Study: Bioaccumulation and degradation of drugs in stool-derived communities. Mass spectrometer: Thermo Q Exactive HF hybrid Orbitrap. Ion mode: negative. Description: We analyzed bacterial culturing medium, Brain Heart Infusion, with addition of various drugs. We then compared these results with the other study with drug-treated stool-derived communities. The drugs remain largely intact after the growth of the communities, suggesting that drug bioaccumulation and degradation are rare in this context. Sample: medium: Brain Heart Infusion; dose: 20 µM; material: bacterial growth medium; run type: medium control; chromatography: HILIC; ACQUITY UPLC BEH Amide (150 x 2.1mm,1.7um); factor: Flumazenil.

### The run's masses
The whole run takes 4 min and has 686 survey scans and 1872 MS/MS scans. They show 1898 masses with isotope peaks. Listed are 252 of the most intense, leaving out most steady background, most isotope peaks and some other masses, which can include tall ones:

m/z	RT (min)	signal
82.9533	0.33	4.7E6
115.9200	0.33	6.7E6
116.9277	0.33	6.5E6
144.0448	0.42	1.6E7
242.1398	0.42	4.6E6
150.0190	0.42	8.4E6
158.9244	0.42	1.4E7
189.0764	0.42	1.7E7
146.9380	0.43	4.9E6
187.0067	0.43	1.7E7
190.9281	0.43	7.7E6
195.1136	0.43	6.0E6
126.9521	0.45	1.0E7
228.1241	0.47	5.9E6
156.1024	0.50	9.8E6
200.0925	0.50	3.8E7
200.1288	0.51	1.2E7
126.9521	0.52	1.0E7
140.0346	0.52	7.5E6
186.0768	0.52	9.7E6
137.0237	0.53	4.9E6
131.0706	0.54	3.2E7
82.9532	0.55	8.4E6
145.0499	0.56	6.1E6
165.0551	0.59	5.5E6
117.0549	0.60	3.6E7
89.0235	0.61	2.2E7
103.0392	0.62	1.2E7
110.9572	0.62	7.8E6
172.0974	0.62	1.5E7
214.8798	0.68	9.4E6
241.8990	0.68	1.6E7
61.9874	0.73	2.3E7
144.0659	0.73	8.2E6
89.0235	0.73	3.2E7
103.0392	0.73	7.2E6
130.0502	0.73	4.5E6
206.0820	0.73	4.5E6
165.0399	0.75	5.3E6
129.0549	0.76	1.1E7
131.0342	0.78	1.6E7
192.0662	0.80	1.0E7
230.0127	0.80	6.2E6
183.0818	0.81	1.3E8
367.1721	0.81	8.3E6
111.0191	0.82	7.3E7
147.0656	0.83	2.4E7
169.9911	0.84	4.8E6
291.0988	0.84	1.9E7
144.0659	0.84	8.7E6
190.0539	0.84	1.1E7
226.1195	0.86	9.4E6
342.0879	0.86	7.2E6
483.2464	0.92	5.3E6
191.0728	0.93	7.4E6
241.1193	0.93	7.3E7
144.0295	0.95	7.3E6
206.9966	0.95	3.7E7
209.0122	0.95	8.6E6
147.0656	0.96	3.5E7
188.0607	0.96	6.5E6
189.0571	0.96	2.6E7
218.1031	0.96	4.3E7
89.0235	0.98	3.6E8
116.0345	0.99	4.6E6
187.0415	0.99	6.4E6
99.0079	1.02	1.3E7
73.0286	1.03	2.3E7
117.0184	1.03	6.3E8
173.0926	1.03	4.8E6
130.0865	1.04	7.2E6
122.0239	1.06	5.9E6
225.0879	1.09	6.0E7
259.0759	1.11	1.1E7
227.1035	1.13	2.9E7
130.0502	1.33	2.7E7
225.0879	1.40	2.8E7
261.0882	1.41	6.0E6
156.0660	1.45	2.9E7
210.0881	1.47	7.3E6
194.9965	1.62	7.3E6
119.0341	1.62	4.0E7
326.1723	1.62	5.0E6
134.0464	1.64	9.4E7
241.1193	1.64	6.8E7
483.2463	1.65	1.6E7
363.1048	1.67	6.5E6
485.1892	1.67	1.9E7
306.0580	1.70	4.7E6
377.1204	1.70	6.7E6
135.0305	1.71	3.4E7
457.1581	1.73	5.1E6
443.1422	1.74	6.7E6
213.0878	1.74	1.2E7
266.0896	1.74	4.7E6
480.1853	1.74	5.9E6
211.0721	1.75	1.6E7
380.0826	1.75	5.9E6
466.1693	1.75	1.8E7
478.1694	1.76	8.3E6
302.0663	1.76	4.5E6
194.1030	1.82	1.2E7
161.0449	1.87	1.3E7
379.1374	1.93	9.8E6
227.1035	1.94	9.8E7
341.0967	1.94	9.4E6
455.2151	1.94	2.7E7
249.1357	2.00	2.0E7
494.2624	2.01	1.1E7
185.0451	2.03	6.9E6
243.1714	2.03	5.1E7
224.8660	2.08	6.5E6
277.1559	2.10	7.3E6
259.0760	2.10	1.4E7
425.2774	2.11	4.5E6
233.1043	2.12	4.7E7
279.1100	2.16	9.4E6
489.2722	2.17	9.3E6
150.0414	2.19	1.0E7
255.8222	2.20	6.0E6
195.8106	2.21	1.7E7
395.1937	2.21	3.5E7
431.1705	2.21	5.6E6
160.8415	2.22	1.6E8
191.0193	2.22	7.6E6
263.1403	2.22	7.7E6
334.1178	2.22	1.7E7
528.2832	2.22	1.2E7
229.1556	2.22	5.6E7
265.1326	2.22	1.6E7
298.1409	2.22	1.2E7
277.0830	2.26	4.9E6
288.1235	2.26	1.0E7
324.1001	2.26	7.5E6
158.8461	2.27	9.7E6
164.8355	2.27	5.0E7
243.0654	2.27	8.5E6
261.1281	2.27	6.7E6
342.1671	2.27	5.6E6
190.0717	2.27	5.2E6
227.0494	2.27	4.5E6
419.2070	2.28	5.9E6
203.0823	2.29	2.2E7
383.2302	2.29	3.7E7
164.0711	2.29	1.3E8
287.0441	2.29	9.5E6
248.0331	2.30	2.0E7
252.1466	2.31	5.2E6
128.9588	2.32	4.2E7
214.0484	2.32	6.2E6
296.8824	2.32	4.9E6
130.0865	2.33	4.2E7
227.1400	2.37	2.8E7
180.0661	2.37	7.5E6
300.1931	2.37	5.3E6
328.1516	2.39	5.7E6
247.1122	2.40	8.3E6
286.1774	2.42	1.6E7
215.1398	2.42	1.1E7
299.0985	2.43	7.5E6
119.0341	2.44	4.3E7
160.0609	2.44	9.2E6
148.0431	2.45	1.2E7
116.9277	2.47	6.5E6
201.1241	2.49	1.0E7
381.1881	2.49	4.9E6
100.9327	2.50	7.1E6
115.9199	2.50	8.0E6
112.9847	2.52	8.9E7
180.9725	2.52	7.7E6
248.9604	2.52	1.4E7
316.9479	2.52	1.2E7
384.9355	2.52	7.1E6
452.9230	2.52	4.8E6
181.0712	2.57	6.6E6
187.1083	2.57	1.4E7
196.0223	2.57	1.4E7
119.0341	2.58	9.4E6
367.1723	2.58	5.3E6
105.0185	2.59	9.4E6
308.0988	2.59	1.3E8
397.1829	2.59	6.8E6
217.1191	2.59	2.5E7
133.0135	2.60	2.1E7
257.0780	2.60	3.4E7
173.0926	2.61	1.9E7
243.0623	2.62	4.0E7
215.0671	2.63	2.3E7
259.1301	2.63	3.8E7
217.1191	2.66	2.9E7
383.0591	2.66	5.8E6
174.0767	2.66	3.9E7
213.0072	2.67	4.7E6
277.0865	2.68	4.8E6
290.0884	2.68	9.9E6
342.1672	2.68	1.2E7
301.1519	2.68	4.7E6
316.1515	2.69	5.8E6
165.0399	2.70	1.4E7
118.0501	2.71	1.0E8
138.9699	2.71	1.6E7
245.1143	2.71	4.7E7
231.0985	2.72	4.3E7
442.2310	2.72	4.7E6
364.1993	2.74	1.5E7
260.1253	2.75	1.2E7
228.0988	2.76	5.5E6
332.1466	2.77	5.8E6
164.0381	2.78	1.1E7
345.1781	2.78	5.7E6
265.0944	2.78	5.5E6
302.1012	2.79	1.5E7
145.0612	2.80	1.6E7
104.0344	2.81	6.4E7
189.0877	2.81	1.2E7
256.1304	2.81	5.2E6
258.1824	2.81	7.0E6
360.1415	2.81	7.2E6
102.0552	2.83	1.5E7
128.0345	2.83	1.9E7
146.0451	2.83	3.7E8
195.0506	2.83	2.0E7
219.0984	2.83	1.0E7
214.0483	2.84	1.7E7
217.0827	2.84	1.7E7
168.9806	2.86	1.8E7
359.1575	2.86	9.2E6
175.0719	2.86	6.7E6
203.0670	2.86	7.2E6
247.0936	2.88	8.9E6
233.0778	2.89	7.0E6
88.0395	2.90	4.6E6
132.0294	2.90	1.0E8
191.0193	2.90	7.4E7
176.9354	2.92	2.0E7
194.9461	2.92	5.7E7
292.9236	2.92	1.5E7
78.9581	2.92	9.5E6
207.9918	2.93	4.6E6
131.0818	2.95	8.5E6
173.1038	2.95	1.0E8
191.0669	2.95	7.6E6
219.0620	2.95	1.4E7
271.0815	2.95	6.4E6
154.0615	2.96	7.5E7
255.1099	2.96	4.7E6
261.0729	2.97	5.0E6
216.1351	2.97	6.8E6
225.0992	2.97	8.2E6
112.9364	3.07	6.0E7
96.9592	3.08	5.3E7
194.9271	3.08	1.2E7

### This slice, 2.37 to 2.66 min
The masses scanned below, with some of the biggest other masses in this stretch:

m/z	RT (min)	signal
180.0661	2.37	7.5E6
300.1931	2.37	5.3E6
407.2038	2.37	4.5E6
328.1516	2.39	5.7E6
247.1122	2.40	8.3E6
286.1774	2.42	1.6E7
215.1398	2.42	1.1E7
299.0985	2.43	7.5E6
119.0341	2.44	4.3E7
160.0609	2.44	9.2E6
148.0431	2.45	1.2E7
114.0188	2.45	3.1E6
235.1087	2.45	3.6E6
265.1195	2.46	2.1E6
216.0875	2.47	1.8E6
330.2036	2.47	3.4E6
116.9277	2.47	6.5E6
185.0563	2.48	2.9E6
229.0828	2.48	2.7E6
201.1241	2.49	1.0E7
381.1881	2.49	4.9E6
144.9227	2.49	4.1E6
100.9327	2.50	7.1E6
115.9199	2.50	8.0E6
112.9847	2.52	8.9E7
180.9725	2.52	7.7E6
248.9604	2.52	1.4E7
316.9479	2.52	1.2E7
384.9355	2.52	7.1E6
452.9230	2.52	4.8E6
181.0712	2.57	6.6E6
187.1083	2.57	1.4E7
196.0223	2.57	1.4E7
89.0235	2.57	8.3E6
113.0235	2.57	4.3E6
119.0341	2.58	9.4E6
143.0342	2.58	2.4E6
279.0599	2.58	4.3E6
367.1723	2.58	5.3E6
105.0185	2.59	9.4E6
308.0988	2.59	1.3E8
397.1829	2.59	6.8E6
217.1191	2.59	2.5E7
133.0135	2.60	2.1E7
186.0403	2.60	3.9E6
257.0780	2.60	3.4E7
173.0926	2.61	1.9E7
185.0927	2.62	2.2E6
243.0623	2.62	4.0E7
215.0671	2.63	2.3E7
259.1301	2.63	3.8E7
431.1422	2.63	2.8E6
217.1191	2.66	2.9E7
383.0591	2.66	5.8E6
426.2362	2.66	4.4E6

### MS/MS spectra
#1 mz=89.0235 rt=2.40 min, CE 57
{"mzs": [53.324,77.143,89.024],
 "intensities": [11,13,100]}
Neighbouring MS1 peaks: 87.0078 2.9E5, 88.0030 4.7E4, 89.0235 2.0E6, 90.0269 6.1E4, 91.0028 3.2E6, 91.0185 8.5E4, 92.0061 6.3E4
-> Best ion formula, uncertain: C3H5O3-. A better scan would help confirm this.

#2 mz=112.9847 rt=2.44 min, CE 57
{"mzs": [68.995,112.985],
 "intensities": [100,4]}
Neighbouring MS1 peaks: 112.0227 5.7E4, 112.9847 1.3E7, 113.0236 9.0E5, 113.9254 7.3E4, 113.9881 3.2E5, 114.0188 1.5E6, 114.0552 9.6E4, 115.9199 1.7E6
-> Likely Trifluoroacetic acid, O=C(O)C(F)(F)F (C2HF3O2, [M-H]-). Likely class: Carboxylic acids and derivatives.
Annotated peaks:
68.995 CF3-
112.985 precursor
Ranked candidates for C2HF3O2 [M-H]-:
Trifluoroacetic acid, O=C(O)C(F)(F)F: 82%
something else: 18%

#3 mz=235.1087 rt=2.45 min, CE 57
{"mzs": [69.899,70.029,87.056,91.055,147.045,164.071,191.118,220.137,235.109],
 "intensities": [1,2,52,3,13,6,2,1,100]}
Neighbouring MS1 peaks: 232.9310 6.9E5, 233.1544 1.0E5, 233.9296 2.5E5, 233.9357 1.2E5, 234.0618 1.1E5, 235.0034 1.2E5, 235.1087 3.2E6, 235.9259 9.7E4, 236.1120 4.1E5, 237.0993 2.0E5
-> Putatively Ala-phe (C12H16N2O3, [M-H]-): CC(N)C(=O)NC(Cc1ccccc1)C(=O)O.
Annotated peaks:
70.029 C3H4NO-
87.056 C3H7N2O-
91.055 C7H7- from *Cc1ccccc1
147.045 C9H7O2- from *C(Cc1ccccc1)C(=O)O
164.071 C9H10NO2- from *NC(Cc1ccccc1)C(=O)O
191.118 C11H15N2O-
235.109 precursor

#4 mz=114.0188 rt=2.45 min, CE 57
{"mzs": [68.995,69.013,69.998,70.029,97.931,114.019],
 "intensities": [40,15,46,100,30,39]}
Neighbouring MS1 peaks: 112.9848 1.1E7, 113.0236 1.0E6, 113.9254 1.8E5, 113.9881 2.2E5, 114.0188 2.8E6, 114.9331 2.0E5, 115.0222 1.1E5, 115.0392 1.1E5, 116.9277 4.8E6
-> Likely formula C4H5NO3 ([M-H]-, ion C4H4NO3-).

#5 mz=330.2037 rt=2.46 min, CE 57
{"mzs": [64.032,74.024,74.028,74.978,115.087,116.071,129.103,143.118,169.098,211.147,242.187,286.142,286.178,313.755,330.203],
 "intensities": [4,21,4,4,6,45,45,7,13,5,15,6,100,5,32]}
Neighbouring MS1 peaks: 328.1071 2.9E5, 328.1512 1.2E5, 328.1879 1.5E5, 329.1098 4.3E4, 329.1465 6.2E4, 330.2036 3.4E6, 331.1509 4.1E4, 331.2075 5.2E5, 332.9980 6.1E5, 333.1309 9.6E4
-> Likely formula C15H29N3O5 ([M-H]-, ion C15H28N3O5-).
Annotated peaks:
74.024 C2H4NO2-
115.087 C5H11N2O-
116.071 C5H10NO2-
129.103 C6H13N2O-
143.118 C7H15N2O-
169.098 C8H13N2O2-
286.178 C13H24N3O4-
330.203 precursor
Ranked candidates for C15H29N3O5 [M-H]-:
Leu-Thr-Val, CC(C)CC(N)C(=O)NC(C(=O)NC(C(=O)O)C(C)C)C(C)O: 15%
Ile-Thr-Val, CCC(C)C(N)C(=O)NC(C(=O)NC(C(=O)O)C(C)C)C(C)O: 11%
something else: 74%

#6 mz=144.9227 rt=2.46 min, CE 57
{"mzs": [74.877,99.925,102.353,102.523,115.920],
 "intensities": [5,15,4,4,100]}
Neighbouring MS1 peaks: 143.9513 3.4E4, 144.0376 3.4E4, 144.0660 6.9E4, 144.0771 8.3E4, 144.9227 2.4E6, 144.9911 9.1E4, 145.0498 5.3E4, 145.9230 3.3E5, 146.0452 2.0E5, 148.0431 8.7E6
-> Reads as iron adduct ion (FeC2HO4-). A better scan would help confirm this.

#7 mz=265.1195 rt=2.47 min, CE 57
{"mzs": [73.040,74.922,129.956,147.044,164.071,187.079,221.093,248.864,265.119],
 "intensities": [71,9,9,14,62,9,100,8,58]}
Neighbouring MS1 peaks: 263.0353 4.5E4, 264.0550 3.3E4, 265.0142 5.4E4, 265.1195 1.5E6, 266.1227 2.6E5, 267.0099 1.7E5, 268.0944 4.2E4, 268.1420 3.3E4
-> [M-H]- of C13H18N2O4: H-Thr-Phe-OH, CC(O)C(N)C(=O)NC(Cc1ccccc1)C(=O)O, or an isomer much like it. Likely class: Carboxylic acids and derivatives.
Annotated peaks:
73.040 C2H5N2O-
147.044 C9H7O2-
164.071 C9H10NO2-
221.093 C11H13N2O3-
265.119 precursor

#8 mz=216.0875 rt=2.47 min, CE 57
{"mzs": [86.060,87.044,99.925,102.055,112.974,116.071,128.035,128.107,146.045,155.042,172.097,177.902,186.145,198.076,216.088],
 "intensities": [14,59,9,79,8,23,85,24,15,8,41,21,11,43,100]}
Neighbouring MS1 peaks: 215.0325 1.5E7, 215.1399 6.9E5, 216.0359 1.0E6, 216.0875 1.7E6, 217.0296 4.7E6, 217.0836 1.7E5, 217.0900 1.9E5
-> Likely 2-(butanoylamino)pentanedioic acid, CCCC(=O)NC(CCC(=O)O)C(=O)O (C9H15NO5, [M-H]-). Likely class: Carboxylic acids and derivatives.
Annotated peaks:
86.060 C4H8NO- from *NC(=O)CCC
87.044 C4H7O2-
102.055 C4H8NO2-
116.071 C5H10NO2-
128.035 C5H6NO3-
128.107 C7H14NO-
146.045 C5H8NO4- from *NC(CCC(=O)O)C(=O)O
172.097 C8H14NO3-
198.076 C9H12NO4-
216.088 precursor
Ranked candidates for C9H15NO5 [M-H]-:
2-(butanoylamino)pentanedioic acid, CCCC(=O)NC(CCC(=O)O)C(=O)O: 72%
2-(2-methylpropanoylamino)pentanedioic acid, CC(C)C(=O)NC(CCC(=O)O)C(=O)O (in silico): 5%
something else: 23%

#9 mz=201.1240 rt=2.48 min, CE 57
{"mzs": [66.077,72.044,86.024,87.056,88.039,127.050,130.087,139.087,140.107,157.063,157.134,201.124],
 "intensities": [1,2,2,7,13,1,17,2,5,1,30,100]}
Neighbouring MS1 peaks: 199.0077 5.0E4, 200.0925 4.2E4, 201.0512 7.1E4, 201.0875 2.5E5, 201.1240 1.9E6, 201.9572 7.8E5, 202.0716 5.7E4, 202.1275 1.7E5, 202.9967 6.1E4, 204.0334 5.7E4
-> The ion is C9H17N2O3-. Likely class: Carboxylic acids and derivatives.
Annotated peaks:
72.044 C3H6NO-
86.024 C3H4NO2-
87.056 C3H7N2O-
88.039 C3H6NO2-
127.050 C5H7N2O2-
130.087 C6H12NO2-
139.087 C7H11N2O-
140.107 C8H14NO-
157.134 C8H17N2O-
201.124 precursor

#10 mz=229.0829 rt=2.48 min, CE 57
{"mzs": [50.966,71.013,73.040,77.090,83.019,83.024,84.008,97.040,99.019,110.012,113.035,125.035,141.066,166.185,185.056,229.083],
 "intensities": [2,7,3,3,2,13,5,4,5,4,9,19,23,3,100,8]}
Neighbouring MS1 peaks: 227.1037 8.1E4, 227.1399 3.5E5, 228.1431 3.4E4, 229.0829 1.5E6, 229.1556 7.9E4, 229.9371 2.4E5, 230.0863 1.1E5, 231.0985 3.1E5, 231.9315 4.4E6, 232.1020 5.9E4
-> Likely formula C9H14N2O5 ([M-H]-, ion C9H13N2O5-).
Annotated peaks:
71.013 C3H3O2-
83.024 C3H3N2O-
84.008 C3H2NO2-
99.019 C3H3N2O2-
113.035 C4H5N2O2-
125.035 C5H5N2O2-
141.066 C6H9N2O2-
185.056 C7H9N2O4-
229.083 precursor
Ranked candidates for C9H14N2O5 [M-H]-:
CC(O)C1NC(=O)C(CCC(=O)O)NC1=O (in silico): 22%
something else: 78%

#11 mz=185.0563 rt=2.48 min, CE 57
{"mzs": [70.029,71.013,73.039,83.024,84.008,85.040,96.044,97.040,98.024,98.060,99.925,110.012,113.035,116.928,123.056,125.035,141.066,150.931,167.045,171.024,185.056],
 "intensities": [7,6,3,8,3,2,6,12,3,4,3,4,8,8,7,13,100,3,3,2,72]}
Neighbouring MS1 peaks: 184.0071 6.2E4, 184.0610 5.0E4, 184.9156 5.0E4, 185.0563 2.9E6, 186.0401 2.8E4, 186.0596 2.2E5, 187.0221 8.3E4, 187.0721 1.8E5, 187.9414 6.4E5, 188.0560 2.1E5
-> Elutes with scan 10, which has this ion among its fragments, so it may be a piece broken off in the ion source. Going by this scan only: The ion is C7H9N2O4-.
Annotated peaks:
70.029 C3H4NO-
71.013 C3H3O2-
83.024 C3H3N2O-
96.044 C5H6NO-
97.040 C4H5N2O-
113.035 C4H5N2O2-
123.056 C6H7N2O-
125.035 C5H5N2O2-
141.066 C6H9N2O2-
185.056 precursor

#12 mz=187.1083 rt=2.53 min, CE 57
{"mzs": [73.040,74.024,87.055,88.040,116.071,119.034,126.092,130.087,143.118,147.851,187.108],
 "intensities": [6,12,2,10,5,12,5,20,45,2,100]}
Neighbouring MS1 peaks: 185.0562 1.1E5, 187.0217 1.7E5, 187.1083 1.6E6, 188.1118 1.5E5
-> Likely formula C8H16N2O3 ([M-H]-, ion C8H15N2O3-). Likely class: Carboxylic acids and derivatives.
Annotated peaks:
73.040 C2H5N2O-
74.024 C2H4NO2-
87.055 C3H7N2O-
88.040 C3H6NO2-
116.071 C5H10NO2-
126.092 C7H12NO-
130.087 C6H12NO2-
143.118 C7H15N2O-
187.108 precursor
Ranked candidates for C8H16N2O3 [M-H]-:
Gly-Leu, CC(C)CC(NC(=O)CN)C(=O)O: 45%
Ala-Val, CC(N)C(=O)NC(C(=O)O)C(C)C: 9%
Gly-Ile, CCC(C)C(NC(=O)CN)C(=O)O: 6%
something else: 40%

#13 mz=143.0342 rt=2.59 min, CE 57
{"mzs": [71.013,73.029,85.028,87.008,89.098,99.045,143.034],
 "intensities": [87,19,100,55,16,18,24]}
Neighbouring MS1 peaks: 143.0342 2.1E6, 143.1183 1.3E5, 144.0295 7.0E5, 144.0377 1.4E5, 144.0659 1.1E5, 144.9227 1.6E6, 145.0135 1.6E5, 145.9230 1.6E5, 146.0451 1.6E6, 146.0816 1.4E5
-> The ion is C6H7O4-.
Annotated peaks:
71.013 C3H3O2-
73.029 C3H5O2-
85.028 C4H5O2-
87.008 C3H3O3-
99.045 C5H7O2-
143.034 precursor

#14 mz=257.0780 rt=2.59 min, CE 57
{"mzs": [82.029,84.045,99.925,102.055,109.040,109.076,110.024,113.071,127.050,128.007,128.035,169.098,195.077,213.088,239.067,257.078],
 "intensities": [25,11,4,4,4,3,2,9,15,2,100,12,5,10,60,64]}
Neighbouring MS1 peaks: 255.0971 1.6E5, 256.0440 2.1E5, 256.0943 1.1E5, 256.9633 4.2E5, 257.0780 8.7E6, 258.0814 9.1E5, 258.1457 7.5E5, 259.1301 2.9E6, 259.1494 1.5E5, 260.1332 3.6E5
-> The ion is C10H13N2O6-. Likely class: Carboxylic acids and derivatives.
Annotated peaks:
82.029 C4H4NO-
84.045 C4H6NO-
109.040 C5H5N2O-
113.071 C5H9N2O-
127.050 C5H7N2O2-
128.035 C5H6NO3-
169.098 C8H13N2O2-
195.077 C9H11N2O3-
213.088 C9H13N2O4-
239.067 C10H11N2O5-
257.078 precursor

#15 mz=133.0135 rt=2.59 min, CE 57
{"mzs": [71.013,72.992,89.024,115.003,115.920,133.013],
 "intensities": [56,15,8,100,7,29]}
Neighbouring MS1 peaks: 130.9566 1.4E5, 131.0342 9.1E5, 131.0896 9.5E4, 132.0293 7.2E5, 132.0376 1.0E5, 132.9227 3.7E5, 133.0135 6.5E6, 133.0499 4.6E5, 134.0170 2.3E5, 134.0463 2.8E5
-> [M-H]-, C4H6O5, O=C(O)CC(O)C(=O)O, Malic acid [level 2]. (Organic acids and derivatives > Hydroxy acids and derivatives).
Annotated peaks:
71.013 C3H3O2-
72.992 C2HO3-
89.024 C3H5O3-
115.003 C4H3O4-
133.013 precursor

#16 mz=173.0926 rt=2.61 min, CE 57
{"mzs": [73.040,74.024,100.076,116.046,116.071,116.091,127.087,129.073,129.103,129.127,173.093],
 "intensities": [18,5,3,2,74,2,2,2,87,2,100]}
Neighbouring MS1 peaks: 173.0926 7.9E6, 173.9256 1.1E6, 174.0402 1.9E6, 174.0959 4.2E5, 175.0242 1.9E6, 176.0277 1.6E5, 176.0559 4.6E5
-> [M-H]- of Gly-Val (C7H14N2O3); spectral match. CC(C)C(N=C(O)CN)C(=O)O. Compound class: Organic acids and derivatives > Carboxylic acids and derivatives.
Annotated peaks:
73.040 C2H5N2O-
100.076 C5H10NO-
116.071 C5H10NO2-
127.087 C6H11N2O-
129.103 C6H13N2O-
173.093 precursor

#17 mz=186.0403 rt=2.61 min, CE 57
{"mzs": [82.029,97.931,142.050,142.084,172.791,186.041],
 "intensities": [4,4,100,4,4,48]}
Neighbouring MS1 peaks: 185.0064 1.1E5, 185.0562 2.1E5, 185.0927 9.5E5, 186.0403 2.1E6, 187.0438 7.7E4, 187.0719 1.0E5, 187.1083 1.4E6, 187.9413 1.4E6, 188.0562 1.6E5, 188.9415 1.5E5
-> The ion is C7H8NO5-.
Annotated peaks:
82.029 C4H4NO-
142.050 C6H8NO3-
186.041 precursor

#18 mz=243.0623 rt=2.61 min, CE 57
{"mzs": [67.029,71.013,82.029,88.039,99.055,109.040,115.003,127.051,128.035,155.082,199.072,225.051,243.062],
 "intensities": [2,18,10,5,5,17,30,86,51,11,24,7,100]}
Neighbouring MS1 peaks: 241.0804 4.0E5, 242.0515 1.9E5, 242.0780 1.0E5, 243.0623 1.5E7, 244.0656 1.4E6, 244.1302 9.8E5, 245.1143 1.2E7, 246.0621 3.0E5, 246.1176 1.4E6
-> Elutes with scan 14, and the two masses fit one molecule, C8H10N2O4, as [M+CH3COO]- there and [M+HCOO]- here. So this ion is probably C9H11N2O6-.
Annotated peaks:
71.013 C3H3O2-
82.029 C4H4NO-
88.039 C3H6NO2-
99.055 C4H7N2O-
109.040 C5H5N2O-
115.003 C4H3O4-
127.051 C5H7N2O2-
128.035 C5H6NO3-
155.082 C7H11N2O2-
199.072 C8H11N2O4-
225.051 C9H9N2O5-
243.062 precursor

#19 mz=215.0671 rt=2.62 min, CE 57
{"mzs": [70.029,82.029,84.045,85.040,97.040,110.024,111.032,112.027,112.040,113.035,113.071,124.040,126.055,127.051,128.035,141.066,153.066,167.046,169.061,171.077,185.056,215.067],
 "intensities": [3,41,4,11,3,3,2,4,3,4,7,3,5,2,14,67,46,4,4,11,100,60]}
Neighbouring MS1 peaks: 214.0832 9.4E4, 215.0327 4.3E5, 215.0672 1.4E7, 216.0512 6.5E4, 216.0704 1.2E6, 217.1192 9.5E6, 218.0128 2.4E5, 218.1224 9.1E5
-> The ion is C8H11N2O5-. Likely class: Carboxylic acids and derivatives.
Annotated peaks:
82.029 C4H4NO-
84.045 C4H6NO-
85.040 C3H5N2O-
113.035 C4H5N2O2-
113.071 C5H9N2O-
126.055 C6H8NO2-
128.035 C5H6NO3-
141.066 C6H9N2O2-
153.066 C7H9N2O2-
171.077 C7H11N2O3-
185.056 C7H9N2O4-
215.067 precursor

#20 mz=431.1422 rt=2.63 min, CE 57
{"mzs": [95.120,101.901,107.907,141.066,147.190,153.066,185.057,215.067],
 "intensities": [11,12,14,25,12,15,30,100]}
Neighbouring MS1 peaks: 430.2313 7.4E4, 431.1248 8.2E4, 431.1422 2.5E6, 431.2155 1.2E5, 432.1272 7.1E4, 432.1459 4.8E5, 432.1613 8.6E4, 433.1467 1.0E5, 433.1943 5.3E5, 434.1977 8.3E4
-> The ion is C16H23N4O10-. Likely class: Carboxylic acids and derivatives. Another ion of the same compound would help confirm this.
Annotated peaks:
141.066 C6H9N2O2-
153.066 C7H9N2O2-
185.057 C7H9N2O4-
215.067 C8H11N2O5-

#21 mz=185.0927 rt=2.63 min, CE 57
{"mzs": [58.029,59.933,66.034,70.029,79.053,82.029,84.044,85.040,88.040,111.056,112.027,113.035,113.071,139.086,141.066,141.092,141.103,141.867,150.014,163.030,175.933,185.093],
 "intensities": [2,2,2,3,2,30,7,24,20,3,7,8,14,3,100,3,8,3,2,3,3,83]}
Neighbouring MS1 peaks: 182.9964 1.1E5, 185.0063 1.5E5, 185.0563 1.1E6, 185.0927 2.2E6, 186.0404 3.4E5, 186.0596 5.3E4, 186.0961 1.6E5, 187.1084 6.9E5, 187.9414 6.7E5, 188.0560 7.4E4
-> Likely formula C8H14N2O3 ([M-H]-, ion C8H13N2O3-). Likely class: Carboxylic acids and derivatives.
Annotated peaks:
82.029 C4H4NO-
84.044 C4H6NO-
85.040 C3H5N2O-
88.040 C3H6NO2-
113.035 C4H5N2O2-
113.071 C5H9N2O-
141.066 C6H9N2O2-
141.103 C7H13N2O-
185.093 precursor
Ranked candidates for C8H14N2O3 [M-H]-:
H-pro-ala-oh, CC(NC(=O)C1CCCN1)C(=O)O: 40%
something else: 60%

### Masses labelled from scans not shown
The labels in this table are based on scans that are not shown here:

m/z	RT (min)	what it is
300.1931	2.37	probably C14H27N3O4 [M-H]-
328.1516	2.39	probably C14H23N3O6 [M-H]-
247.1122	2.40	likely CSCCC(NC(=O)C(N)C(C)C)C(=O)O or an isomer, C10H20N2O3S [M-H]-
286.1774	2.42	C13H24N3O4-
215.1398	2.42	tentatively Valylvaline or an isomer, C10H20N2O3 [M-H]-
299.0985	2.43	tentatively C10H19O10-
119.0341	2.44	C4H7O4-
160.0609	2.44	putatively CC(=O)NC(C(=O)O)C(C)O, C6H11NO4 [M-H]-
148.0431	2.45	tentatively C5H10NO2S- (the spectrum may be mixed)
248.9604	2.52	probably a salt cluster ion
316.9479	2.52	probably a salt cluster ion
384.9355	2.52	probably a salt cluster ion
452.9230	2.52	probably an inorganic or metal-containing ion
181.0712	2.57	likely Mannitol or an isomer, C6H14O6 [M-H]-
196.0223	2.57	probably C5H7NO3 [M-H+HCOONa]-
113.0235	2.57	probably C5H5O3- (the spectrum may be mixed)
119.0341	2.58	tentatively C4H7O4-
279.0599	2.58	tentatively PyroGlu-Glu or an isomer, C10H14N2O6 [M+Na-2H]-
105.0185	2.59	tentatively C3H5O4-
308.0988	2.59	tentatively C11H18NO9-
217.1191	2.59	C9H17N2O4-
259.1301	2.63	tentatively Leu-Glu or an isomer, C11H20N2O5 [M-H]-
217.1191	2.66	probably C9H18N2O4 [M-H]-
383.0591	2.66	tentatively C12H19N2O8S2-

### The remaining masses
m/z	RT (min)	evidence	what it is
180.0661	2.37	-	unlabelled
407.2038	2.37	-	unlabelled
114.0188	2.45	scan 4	probably C4H5NO3 [M-H]-
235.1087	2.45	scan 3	putatively Ala-phe, C12H16N2O3 [M-H]-
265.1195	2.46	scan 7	H-Thr-Phe-OH or an isomer, C13H18N2O4 [M-H]-
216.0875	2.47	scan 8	likely 2-(butanoylamino)pentanedioic acid, C9H15NO5 [M-H]-
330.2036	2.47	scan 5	probably C15H29N3O5 [M-H]-
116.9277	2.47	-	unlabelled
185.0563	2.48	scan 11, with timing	C7H9N2O4-, probably an in-source fragment of the molecule that gives 229.0828 (C9H14N2O5)
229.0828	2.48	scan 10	probably C9H14N2O5 [M-H]-
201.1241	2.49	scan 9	C9H17N2O3-
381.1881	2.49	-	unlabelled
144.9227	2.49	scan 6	probably an iron adduct ion
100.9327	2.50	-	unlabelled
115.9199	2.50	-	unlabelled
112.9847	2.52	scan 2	likely Trifluoroacetic acid, C2HF3O2 [M-H]-, usually a lab contaminant
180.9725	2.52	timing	probably [M-H+HCOONa]- of the molecule that gives 112.9847 (likely Trifluoroacetic acid), usually a lab contaminant
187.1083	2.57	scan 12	probably C8H16N2O3 [M-H]-
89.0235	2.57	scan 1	tentatively C3H5O3-
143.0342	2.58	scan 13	C6H7O4-
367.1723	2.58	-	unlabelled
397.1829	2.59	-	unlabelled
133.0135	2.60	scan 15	putatively Malic acid, C4H6O5 [M-H]-
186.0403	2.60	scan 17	C7H8NO5-
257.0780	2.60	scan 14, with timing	probably [M-H]- of the molecule that gives 279.0599 (tentatively PyroGlu-Glu or an isomer)
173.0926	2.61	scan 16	putatively Gly-Val, C7H14N2O3 [M-H]-
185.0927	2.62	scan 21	probably C8H14N2O3 [M-H]-
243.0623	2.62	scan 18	C9H11N2O6-
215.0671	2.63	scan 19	C8H11N2O5-
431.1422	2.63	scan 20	probably C16H23N4O10-
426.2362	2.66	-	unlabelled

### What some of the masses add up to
- At 2.48 min, 2 masses probably come from one molecule, C9H14N2O5: 229.0828 [M-H]- and 185.0563 fragment.
- At 2.52 min, 2 masses probably come from one molecule, likely Trifluoroacetic acid (C2HF3O2), usually a lab contaminant: 112.9847 [M-H]- and 180.9725 [M-H+HCOONa]-.
- At 2.58 min, 2 masses probably come from one molecule, tentatively PyroGlu-Glu or an isomer (C10H14N2O6): 279.0599 [M+Na-2H]- and 257.0780 [M-H]-.